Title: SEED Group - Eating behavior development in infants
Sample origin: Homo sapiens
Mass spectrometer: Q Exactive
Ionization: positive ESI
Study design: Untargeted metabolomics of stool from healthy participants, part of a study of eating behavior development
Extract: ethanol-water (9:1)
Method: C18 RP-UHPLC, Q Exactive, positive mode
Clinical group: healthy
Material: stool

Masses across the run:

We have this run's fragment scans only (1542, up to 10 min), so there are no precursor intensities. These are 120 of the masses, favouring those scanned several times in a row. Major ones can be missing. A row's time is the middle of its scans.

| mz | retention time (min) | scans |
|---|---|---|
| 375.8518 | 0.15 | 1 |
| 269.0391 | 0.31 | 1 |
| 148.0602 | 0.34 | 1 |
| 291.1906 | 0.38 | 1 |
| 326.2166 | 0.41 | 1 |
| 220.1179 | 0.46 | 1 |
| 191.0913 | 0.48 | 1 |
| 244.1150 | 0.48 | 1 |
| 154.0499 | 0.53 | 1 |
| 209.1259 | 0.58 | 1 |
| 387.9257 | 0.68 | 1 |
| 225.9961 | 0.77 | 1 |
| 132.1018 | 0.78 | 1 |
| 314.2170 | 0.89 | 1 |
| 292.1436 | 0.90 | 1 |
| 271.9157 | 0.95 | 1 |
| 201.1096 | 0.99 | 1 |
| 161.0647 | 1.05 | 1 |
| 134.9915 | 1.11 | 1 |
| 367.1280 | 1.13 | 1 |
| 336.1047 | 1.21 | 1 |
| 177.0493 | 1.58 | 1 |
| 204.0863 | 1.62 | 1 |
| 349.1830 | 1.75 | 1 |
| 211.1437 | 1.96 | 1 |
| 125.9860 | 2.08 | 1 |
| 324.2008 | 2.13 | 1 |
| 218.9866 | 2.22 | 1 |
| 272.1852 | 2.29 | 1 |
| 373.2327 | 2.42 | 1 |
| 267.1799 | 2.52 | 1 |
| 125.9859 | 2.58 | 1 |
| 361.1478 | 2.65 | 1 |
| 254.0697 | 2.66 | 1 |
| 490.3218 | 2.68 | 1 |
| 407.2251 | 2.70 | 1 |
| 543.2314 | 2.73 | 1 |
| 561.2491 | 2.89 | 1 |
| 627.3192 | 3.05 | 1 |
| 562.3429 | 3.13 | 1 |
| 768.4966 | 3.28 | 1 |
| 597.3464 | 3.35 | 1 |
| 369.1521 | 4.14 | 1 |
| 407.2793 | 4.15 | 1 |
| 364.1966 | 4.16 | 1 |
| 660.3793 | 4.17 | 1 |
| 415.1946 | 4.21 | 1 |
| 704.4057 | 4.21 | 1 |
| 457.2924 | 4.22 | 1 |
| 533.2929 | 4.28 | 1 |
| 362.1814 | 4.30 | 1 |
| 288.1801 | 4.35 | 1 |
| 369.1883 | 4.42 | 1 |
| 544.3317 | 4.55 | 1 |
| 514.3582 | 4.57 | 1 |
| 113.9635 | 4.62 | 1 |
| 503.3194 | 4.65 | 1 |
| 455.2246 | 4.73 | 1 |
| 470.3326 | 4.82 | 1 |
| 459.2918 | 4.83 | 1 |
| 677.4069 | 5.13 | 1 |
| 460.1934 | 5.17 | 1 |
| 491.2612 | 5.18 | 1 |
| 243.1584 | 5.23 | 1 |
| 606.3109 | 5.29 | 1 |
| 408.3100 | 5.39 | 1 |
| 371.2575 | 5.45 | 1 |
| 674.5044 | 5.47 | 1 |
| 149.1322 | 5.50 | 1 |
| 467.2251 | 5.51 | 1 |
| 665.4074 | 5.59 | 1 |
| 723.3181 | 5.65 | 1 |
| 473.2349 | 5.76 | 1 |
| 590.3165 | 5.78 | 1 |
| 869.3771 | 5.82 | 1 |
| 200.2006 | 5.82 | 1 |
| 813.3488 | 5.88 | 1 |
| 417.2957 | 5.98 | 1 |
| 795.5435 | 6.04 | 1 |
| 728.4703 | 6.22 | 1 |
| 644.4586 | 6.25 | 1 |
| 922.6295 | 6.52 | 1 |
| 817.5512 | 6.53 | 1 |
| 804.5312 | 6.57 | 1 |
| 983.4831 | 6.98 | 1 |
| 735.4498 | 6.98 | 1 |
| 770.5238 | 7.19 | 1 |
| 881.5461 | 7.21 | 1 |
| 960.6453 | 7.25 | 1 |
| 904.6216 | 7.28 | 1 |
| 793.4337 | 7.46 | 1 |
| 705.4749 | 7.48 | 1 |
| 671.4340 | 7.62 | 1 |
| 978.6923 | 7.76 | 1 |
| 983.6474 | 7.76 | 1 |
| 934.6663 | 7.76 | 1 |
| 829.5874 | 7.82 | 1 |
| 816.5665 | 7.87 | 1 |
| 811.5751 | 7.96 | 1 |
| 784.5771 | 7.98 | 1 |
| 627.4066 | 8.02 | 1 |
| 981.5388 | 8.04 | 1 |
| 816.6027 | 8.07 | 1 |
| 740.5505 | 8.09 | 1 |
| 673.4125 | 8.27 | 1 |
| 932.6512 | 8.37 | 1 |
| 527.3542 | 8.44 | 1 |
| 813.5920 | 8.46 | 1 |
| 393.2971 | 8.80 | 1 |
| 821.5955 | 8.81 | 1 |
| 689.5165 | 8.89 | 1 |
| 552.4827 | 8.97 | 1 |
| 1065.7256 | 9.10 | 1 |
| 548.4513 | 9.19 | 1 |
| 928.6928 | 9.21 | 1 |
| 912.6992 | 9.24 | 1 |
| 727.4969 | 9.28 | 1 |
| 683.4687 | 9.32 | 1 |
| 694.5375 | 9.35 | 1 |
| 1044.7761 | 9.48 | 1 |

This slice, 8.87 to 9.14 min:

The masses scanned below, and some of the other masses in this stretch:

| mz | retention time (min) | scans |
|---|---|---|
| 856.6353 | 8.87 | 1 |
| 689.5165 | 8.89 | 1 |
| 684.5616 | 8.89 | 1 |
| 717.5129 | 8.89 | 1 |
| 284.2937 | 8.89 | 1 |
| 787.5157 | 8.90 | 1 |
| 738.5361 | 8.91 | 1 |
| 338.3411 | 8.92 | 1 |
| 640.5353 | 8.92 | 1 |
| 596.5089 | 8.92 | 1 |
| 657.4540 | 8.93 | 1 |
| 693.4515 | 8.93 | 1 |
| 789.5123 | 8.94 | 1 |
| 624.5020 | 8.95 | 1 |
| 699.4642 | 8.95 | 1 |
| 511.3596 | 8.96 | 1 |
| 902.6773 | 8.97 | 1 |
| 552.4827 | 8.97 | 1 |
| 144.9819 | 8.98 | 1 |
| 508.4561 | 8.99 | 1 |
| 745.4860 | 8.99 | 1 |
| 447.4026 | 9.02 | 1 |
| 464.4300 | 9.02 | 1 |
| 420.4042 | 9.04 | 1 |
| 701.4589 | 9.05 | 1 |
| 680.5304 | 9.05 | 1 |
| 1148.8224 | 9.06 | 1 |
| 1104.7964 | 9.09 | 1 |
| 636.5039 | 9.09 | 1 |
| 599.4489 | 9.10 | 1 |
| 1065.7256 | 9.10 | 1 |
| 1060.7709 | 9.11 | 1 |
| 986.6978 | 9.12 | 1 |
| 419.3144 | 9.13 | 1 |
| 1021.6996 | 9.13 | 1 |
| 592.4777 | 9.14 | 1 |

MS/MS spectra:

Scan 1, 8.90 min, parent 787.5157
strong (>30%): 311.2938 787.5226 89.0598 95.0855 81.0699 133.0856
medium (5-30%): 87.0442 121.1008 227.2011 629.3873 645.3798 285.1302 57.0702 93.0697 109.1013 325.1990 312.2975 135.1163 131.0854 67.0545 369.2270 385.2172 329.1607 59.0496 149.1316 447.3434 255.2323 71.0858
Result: Small ions: 149.1316 C11H17+, 135.1163 C10H15+, 131.0854 C10H11+, 121.1008 C9H13+, 109.1013 C8H13+, 95.0855 C7H11+, 93.0697 C7H9+, 89.0598 C4H9O2+, 87.0442 C4H7O2+, 81.0699 C6H9+, 71.0858 C5H11+, 67.0545 C5H7+, 59.0496 C3H7O+, 57.0702 C4H9+. No formula scored well. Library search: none.

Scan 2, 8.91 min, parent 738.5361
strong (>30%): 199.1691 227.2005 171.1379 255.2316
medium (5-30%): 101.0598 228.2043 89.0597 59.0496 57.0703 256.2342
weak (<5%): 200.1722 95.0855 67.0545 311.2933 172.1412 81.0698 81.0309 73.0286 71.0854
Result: Best ion formula, uncertain: C38H76NO12+.
Peaks:
- 57.0703 C4H9+
- 59.0496 C3H7O+
- 89.0597 C4H9O2+
- 101.0598 C5H9O2+
- 171.1379 C10H19O2+
- 199.1691 C12H23O2+
- 227.2005 C14H27O2+
- 255.2316 C16H31O2+

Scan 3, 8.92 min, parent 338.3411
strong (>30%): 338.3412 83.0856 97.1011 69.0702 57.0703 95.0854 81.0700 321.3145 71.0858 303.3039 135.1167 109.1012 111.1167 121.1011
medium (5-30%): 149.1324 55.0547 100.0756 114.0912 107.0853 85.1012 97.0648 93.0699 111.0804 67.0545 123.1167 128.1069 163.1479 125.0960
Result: Likely formula C22H43NO ([M+H]+, ion C22H44NO+).
Peaks:
- 55.0547 C4H7+
- 57.0703 C4H9+
- 67.0545 C5H7+
- 69.0702 C5H9+
- 71.0858 C5H11+
- 81.0700 C6H9+
- 83.0856 C6H11+
- 85.1012 C6H13+
- 93.0699 C7H9+
- 95.0854 C7H11+
- 97.0648 C6H9O+
- 97.1011 C7H13+
- 100.0756 C5H10NO+
- 107.0853 C8H11+
- 109.1012 C8H13+
- 111.0804 C7H11O+
- 111.1167 C8H15+
- 114.0912 C6H12NO+
- 121.1011 C9H13+
- 123.1167 C9H15+
- 125.0960 C8H13O+
- 128.1069 C7H14NO+
- 135.1167 C10H15+
- 149.1324 C11H17+
- 163.1479 C12H19+
- 303.3039 C22H39+
- 321.3145 C22H41O+
- 338.3412 C22H44NO+ precursor

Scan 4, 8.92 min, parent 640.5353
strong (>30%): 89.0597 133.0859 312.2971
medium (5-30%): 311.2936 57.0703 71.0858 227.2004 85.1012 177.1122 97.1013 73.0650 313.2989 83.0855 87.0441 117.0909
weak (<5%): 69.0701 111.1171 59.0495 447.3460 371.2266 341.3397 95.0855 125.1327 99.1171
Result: [M+NH4]+ of C34H70O9; a weak lead is CCCCCCCCCCCCCCCCCCOCCOCCOCCOCCOCCOCCOCCOCCO or something close to it.
Peaks:
- 57.0703 C4H9+
- 69.0701 C5H9+
- 71.0858 C5H11+
- 73.0650 C4H9O+
- 83.0855 C6H11+
- 85.1012 C6H13+
- 87.0441 C4H7O2+
- 97.1013 C7H13+
- 111.1171 C8H15+
- 117.0909 C6H13O2+
- 227.2004 C14H27O2+
- 311.2936 C20H39O2+

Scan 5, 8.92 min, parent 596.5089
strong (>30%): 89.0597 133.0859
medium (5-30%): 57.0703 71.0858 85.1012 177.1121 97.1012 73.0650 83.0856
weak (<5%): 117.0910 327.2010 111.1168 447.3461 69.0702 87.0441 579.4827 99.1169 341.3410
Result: [M+NH4]+ of C32H66O8; a weak lead is CCCCCCCCCCCCCCCCCCOCCOCCOCCOCCOCCOCCOCCO or something close to it.
Peaks:
- 57.0703 C4H9+
- 71.0858 C5H11+
- 73.0650 C4H9O+
- 83.0856 C6H11+
- 85.1012 C6H13+
- 97.1012 C7H13+
- 111.1168 C8H15+
- 117.0910 C6H13O2+
- 327.2010 C14H31O8+

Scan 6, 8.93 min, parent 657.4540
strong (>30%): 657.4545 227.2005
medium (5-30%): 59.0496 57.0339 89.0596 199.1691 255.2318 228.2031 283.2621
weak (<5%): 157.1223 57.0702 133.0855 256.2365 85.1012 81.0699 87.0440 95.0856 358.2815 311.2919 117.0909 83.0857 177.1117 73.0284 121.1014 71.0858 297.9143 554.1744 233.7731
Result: Best ion formula, uncertain: C36H65O10+. This spectrum alone may not be enough to confirm it.
Peaks:
- 57.0339 C3H5O+
- 57.0702 C4H9+
- 59.0496 C3H7O+
- 71.0858 C5H11+
- 73.0284 C3H5O2+
- 81.0699 C6H9+
- 83.0857 C6H11+
- 85.1012 C6H13+
- 87.0440 C4H7O2+
- 95.0856 C7H11+
- 117.0909 C6H13O2+
- 121.1014 C9H13+
- 157.1223 C9H17O2+
- 199.1691 C12H23O2+
- 227.2005 C14H27O2+
- 255.2318 C16H31O2+
- 283.2621 C18H35O2+
- 657.4545 C36H65O10+ precursor

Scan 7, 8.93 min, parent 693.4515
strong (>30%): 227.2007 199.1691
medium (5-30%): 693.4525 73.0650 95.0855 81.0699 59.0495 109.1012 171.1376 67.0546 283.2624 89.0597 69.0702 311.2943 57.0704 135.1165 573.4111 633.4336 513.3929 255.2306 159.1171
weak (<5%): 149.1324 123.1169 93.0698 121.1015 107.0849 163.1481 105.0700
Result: Best ion formula, uncertain: C37H66NaO10+. A better scan would help confirm this.
Peaks:
- 57.0704 C4H9+
- 59.0495 C3H7O+
- 67.0546 C5H7+
- 69.0702 C5H9+
- 73.0650 C4H9O+
- 81.0699 C6H9+
- 95.0855 C7H11+
- 109.1012 C8H13+
- 135.1165 C10H15+
- 149.1324 C11H17+
- 159.1171 C12H15+
- 171.1376 C10H19O2+
- 199.1691 C12H23O2+
- 227.2007 C14H27O2+
- 255.2306 C16H31O2+
- 283.2624 C18H35O2+
- 311.2943 C20H39O2+
- 513.3929 C31H54NaO4+
- 573.4111 C33H58NaO6+
- 633.4336 C35H62NaO8+
- 693.4525 C37H66NaO10+ precursor

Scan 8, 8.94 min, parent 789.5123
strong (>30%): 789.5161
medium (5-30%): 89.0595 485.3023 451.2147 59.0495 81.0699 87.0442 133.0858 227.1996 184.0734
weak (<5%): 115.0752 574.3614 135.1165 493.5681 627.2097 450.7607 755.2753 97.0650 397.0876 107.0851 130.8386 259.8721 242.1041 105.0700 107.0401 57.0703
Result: Best ion formula, uncertain: C40H78KO12+. Another ion of the same compound would help confirm this.
Peaks:
- 57.0703 C4H9+
- 59.0495 C3H7O+
- 81.0699 C6H9+
- 87.0442 C4H7O2+
- 89.0595 C4H9O2+
- 97.0650 C6H9O+
- 105.0700 C8H9+
- 107.0851 C8H11+
- 115.0752 C6H11O2+
- 135.1165 C10H15+
- 227.1996 C14H27O2+
- 493.5681 C35H73+
- 789.5161 C40H78KO12+ precursor

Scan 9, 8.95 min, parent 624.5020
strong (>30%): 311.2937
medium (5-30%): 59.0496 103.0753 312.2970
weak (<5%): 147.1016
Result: [M+NH4]+ of C33H66O9; a weak lead is CCCCCCCCCCCCCCCCCC(=O)OCCOCCOCCOCCOCCOCCOCCOC or something close to it.
Peaks:
- 59.0496 C3H7O+
- 103.0753 C5H11O2+
- 311.2937 C20H39O2+

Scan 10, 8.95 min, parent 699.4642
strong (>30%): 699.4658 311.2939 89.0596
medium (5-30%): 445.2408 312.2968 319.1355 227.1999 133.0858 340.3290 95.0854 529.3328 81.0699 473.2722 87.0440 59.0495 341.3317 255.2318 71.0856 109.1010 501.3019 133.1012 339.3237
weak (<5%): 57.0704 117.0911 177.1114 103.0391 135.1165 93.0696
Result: Small ions: 135.1165 C10H15+, 117.0911 C6H13O2+, 109.1010 C8H13+, 103.0391 C4H7O3+, 95.0854 C7H11+, 89.0596 C4H9O2+, 87.0440 C4H7O2+, 81.0699 C6H9+, 71.0856 C5H11+, 59.0495 C3H7O+, 57.0704 C4H9+. No formula scored well. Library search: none.

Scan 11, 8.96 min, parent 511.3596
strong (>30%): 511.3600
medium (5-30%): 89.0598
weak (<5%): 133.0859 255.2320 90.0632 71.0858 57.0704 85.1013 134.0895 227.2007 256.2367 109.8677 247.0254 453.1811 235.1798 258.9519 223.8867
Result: Best ion formula, uncertain: C27H52NaO7+. Another ion of the same compound would help confirm this.
Peaks:
- 57.0704 C4H9+
- 71.0858 C5H11+
- 85.1013 C6H13+
- 227.2007 C14H27O2+
- 255.2320 C16H31O2+
- 511.3600 C27H52NaO7+ precursor

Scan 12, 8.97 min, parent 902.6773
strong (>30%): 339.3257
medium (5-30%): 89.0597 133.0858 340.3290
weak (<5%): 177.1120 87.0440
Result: [M+NH4]+ of C46H92O15; a weak lead is CCCCCCCCCCCCCCCCCCCC(=O)OCCOCCOCCOCCOCCOCCOCCOCCOCCOCCOCCOCCOCCO or something close to it.
Peaks:
- 89.0597 C4H9O2+
- 339.3257 C22H43O2+

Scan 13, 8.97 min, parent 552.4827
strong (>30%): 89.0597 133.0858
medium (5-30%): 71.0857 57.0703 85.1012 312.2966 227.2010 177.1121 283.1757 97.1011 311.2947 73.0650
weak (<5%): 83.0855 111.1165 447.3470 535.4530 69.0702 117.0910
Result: [M+NH4]+ of C30H62O7; a weak lead is CCCCCCCCCCCCCCCCCCOCCOCCOCCOCCOCCOCCO or something close to it.
Peaks:
- 57.0703 C4H9+
- 71.0857 C5H11+
- 73.0650 C4H9O+
- 83.0855 C6H11+
- 85.1012 C6H13+
- 97.1011 C7H13+
- 111.1165 C8H15+
- 227.2010 C14H27O2+
- 283.1757 C12H27O7+

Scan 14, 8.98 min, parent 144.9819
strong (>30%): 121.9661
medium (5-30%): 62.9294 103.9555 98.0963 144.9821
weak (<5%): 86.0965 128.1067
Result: Reads as inorganic or metal-containing ion.

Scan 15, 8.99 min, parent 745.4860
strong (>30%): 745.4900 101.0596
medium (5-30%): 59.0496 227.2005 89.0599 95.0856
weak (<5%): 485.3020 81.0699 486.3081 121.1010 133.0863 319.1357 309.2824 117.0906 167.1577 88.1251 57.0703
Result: Likely formula C38H74O11 ([M+K]+, ion C38H74KO11+). Another ion of the same compound would help confirm this.
Peaks:
- 57.0703 C4H9+
- 59.0496 C3H7O+
- 81.0699 C6H9+
- 95.0856 C7H11+
- 101.0596 C5H9O2+
- 117.0906 C6H13O2+
- 121.1010 C9H13+
- 227.2005 C14H27O2+
- 745.4900 C38H74KO11+ precursor

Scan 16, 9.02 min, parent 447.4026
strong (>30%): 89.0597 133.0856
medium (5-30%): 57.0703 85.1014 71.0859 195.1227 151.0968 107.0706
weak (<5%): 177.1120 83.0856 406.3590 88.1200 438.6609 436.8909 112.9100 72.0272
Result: [M+H]+ of C26H54O5; a weak lead is 2-[2-[2-(2-octadecoxyethoxy)ethoxy]ethoxy]ethanol, CCCCCCCCCCCCCCCCCCOCCOCCOCCOCCO or something close to it.
Peaks:
- 57.0703 C4H9+
- 71.0859 C5H11+
- 83.0856 C6H11+
- 85.1014 C6H13+
- 107.0706 C4H11O3+
- 151.0968 C6H15O4+
- 195.1227 C8H19O5+

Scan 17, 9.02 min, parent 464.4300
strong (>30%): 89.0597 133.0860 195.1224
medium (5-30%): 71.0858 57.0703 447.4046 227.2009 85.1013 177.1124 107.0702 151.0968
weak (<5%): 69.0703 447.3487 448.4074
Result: Appears at about the same time as scan 16, and together they fit one molecule, C26H54O5, as [M+H]+ there and [M+NH4]+ here. [M+NH4]+ of C26H54O5; a weak lead is 2-[2-[2-(2-octadecoxyethoxy)ethoxy]ethoxy]ethanol, CCCCCCCCCCCCCCCCCCOCCOCCOCCOCCO or something close to it.
Peaks:
- 57.0703 C4H9+
- 71.0858 C5H11+
- 85.1013 C6H13+
- 107.0702 C4H11O3+
- 151.0968 C6H15O4+
- 195.1224 C8H19O5+
- 227.2009 C14H27O2+
- 447.4046 C26H55O5+

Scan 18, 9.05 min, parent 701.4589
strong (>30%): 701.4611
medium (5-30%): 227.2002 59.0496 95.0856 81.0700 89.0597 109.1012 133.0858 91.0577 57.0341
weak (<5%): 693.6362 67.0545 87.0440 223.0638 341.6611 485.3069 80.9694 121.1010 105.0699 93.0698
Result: Likely formula C36H70O10 ([M+K]+, ion C36H70KO10+). Another ion of the same compound would help confirm this.
Peaks:
- 57.0341 C3H5O+
- 59.0496 C3H7O+
- 67.0545 C5H7+
- 81.0700 C6H9+
- 87.0440 C4H7O2+
- 93.0698 C7H9+
- 95.0856 C7H11+
- 105.0699 C8H9+
- 109.1012 C8H13+
- 121.1010 C9H13+
- 227.2002 C14H27O2+
- 701.4611 C36H70KO10+ precursor

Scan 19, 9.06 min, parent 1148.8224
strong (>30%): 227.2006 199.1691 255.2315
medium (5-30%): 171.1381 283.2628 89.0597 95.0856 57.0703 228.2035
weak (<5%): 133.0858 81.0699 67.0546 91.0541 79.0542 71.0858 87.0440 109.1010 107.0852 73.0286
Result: Small ions: 171.1381 C10H19O2+, 95.0856 C7H11+, 89.0597 C4H9O2+, 57.0703 C4H9+. No formula scored well. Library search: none.

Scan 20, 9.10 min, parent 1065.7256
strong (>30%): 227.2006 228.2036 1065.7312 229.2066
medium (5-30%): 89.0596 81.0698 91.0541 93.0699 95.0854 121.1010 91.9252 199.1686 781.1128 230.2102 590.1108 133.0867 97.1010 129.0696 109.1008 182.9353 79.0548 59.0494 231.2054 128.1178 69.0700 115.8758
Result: Likely formula C54H106O18 ([M+Na]+, ion C54H106NaO18+). Another ion of the same compound would help confirm this.
Peaks:
- 59.0494 C3H7O+
- 69.0700 C5H9+
- 79.0548 C6H7+
- 81.0698 C6H9+
- 89.0596 C4H9O2+
- 91.0541 C7H7+
- 93.0699 C7H9+
- 95.0854 C7H11+
- 97.1010 C7H13+
- 109.1008 C8H13+
- 121.1010 C9H13+
- 129.0696 C10H9+
- 199.1686 C12H23O2+
- 227.2006 C14H27O2+
- 1065.7312 C54H106NaO18+ precursor

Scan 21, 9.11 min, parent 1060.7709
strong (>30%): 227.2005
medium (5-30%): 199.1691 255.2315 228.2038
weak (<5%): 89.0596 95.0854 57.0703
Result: Comes out with scan 20, and the two masses fit one molecule, C54H106O18, as [M+Na]+ there and [M+NH4]+ here. The ion is then C54H110NO18+.
Peaks:
- 199.1691 C12H23O2+
- 227.2005 C14H27O2+
- 255.2315 C16H31O2+
Structure candidates for C54H106O18 [M+NH4]+, most likely first:
- 12% CCCCCCCCCCCC(=O)OCCOCCOCCOCCOCCOCCOCCOCCOCCOCCOCCOCCOCCOCCOCCOC(=O)CCCCCCCCCCC (in silico)
- 5% CCCCCCCCCCCCCC(=O)OCCOCCOCCOCCOCCOCCOCCOCCOCCOCCOCCOCCOCCOCCOCCOC(=O)CCCCCCCCC (in silico)
- 83% not listed

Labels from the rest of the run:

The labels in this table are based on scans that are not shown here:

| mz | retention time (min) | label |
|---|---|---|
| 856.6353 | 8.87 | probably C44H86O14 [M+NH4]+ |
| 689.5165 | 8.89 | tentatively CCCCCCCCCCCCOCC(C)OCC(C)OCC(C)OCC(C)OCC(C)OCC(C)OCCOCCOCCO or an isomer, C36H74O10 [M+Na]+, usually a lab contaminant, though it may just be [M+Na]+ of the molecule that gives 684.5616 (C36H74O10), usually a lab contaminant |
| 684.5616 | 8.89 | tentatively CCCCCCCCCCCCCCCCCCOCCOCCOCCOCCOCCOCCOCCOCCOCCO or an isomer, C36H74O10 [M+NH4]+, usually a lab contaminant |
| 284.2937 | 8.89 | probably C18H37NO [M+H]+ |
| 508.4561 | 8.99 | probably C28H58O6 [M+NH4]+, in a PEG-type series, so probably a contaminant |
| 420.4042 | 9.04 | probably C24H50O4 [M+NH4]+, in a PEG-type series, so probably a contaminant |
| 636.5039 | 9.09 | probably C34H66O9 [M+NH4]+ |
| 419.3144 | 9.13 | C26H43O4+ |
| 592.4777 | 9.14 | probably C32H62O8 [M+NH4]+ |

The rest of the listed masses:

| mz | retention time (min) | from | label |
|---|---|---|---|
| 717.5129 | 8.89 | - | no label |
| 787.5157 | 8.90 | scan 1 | no label |
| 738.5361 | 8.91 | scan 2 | tentatively C38H76NO12+ |
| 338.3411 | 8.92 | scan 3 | probably C22H43NO [M+H]+ |
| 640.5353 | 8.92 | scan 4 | tentatively CCCCCCCCCCCCCCCCCCOCCOCCOCCOCCOCCOCCOCCOCCO or an isomer, C34H70O9 [M+NH4]+, usually a lab contaminant |
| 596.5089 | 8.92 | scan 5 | tentatively CCCCCCCCCCCCCCCCCCOCCOCCOCCOCCOCCOCCOCCO or an isomer, C32H66O8 [M+NH4]+, usually a lab contaminant |
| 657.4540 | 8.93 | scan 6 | tentatively C36H65O10+ |
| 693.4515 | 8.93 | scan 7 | tentatively C37H66NaO10+ |
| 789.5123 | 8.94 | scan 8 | tentatively C40H78KO12+ |
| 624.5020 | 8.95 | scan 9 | tentatively CCCCCCCCCCCCCCCCCC(=O)OCCOCCOCCOCCOCCOCCOCCOC or an isomer, C33H66O9 [M+NH4]+, usually a lab contaminant |
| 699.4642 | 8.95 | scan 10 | no label |
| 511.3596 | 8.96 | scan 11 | tentatively C27H52NaO7+ |
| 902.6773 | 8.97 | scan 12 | tentatively CCCCCCCCCCCCCCCCCCCC(=O)OCCOCCOCCOCCOCCOCCOCCOCCOCCOCCOCCOCCOCCO or an isomer, C46H92O15 [M+NH4]+, usually a lab contaminant |
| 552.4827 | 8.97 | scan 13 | tentatively CCCCCCCCCCCCCCCCCCOCCOCCOCCOCCOCCOCCO or an isomer, C30H62O7 [M+NH4]+, usually a lab contaminant |
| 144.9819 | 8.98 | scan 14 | probably an inorganic or metal-containing ion |
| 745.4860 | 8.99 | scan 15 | probably C38H74O11 [M+K]+ |
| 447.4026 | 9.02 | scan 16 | tentatively 2-[2-[2-(2-octadecoxyethoxy)ethoxy]ethoxy]ethanol or an isomer, C26H54O5 [M+H]+, usually a lab contaminant |
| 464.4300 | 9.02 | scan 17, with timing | probably [M+NH4]+ of the molecule that gives 447.4026 (C26H54O5), usually a lab contaminant |
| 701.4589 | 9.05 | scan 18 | probably C36H70O10 [M+K]+ |
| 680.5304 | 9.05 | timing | probably [M+NH4]+ of the molecule that gives 701.4589 (C36H70O10) |
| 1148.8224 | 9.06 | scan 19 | no label |
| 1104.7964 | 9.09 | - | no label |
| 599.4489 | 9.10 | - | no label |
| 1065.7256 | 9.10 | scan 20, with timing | probably [M+Na]+ of the molecule that gives 1060.7709 (C54H106O18) |
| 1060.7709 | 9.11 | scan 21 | probably C54H106O18 [M+NH4]+ |
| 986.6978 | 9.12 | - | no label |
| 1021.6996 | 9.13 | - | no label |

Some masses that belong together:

- At 9.02 min, 2 masses probably come from one molecule, tentatively 2-[2-[2-(2-octadecoxyethoxy)ethoxy]ethoxy]ethanol or an isomer (C26H54O5), usually a lab contaminant: 447.4026 [M+H]+ and 464.4300 [M+NH4]+.
- At 9.05 min, 2 masses probably come from one molecule, C36H70O10: 701.4589 [M+K]+ and 680.5304 [M+NH4]+.
- At 9.11 min, 2 masses probably come from one molecule, C54H106O18: 1060.7709 [M+NH4]+ and 1065.7256 [M+Na]+.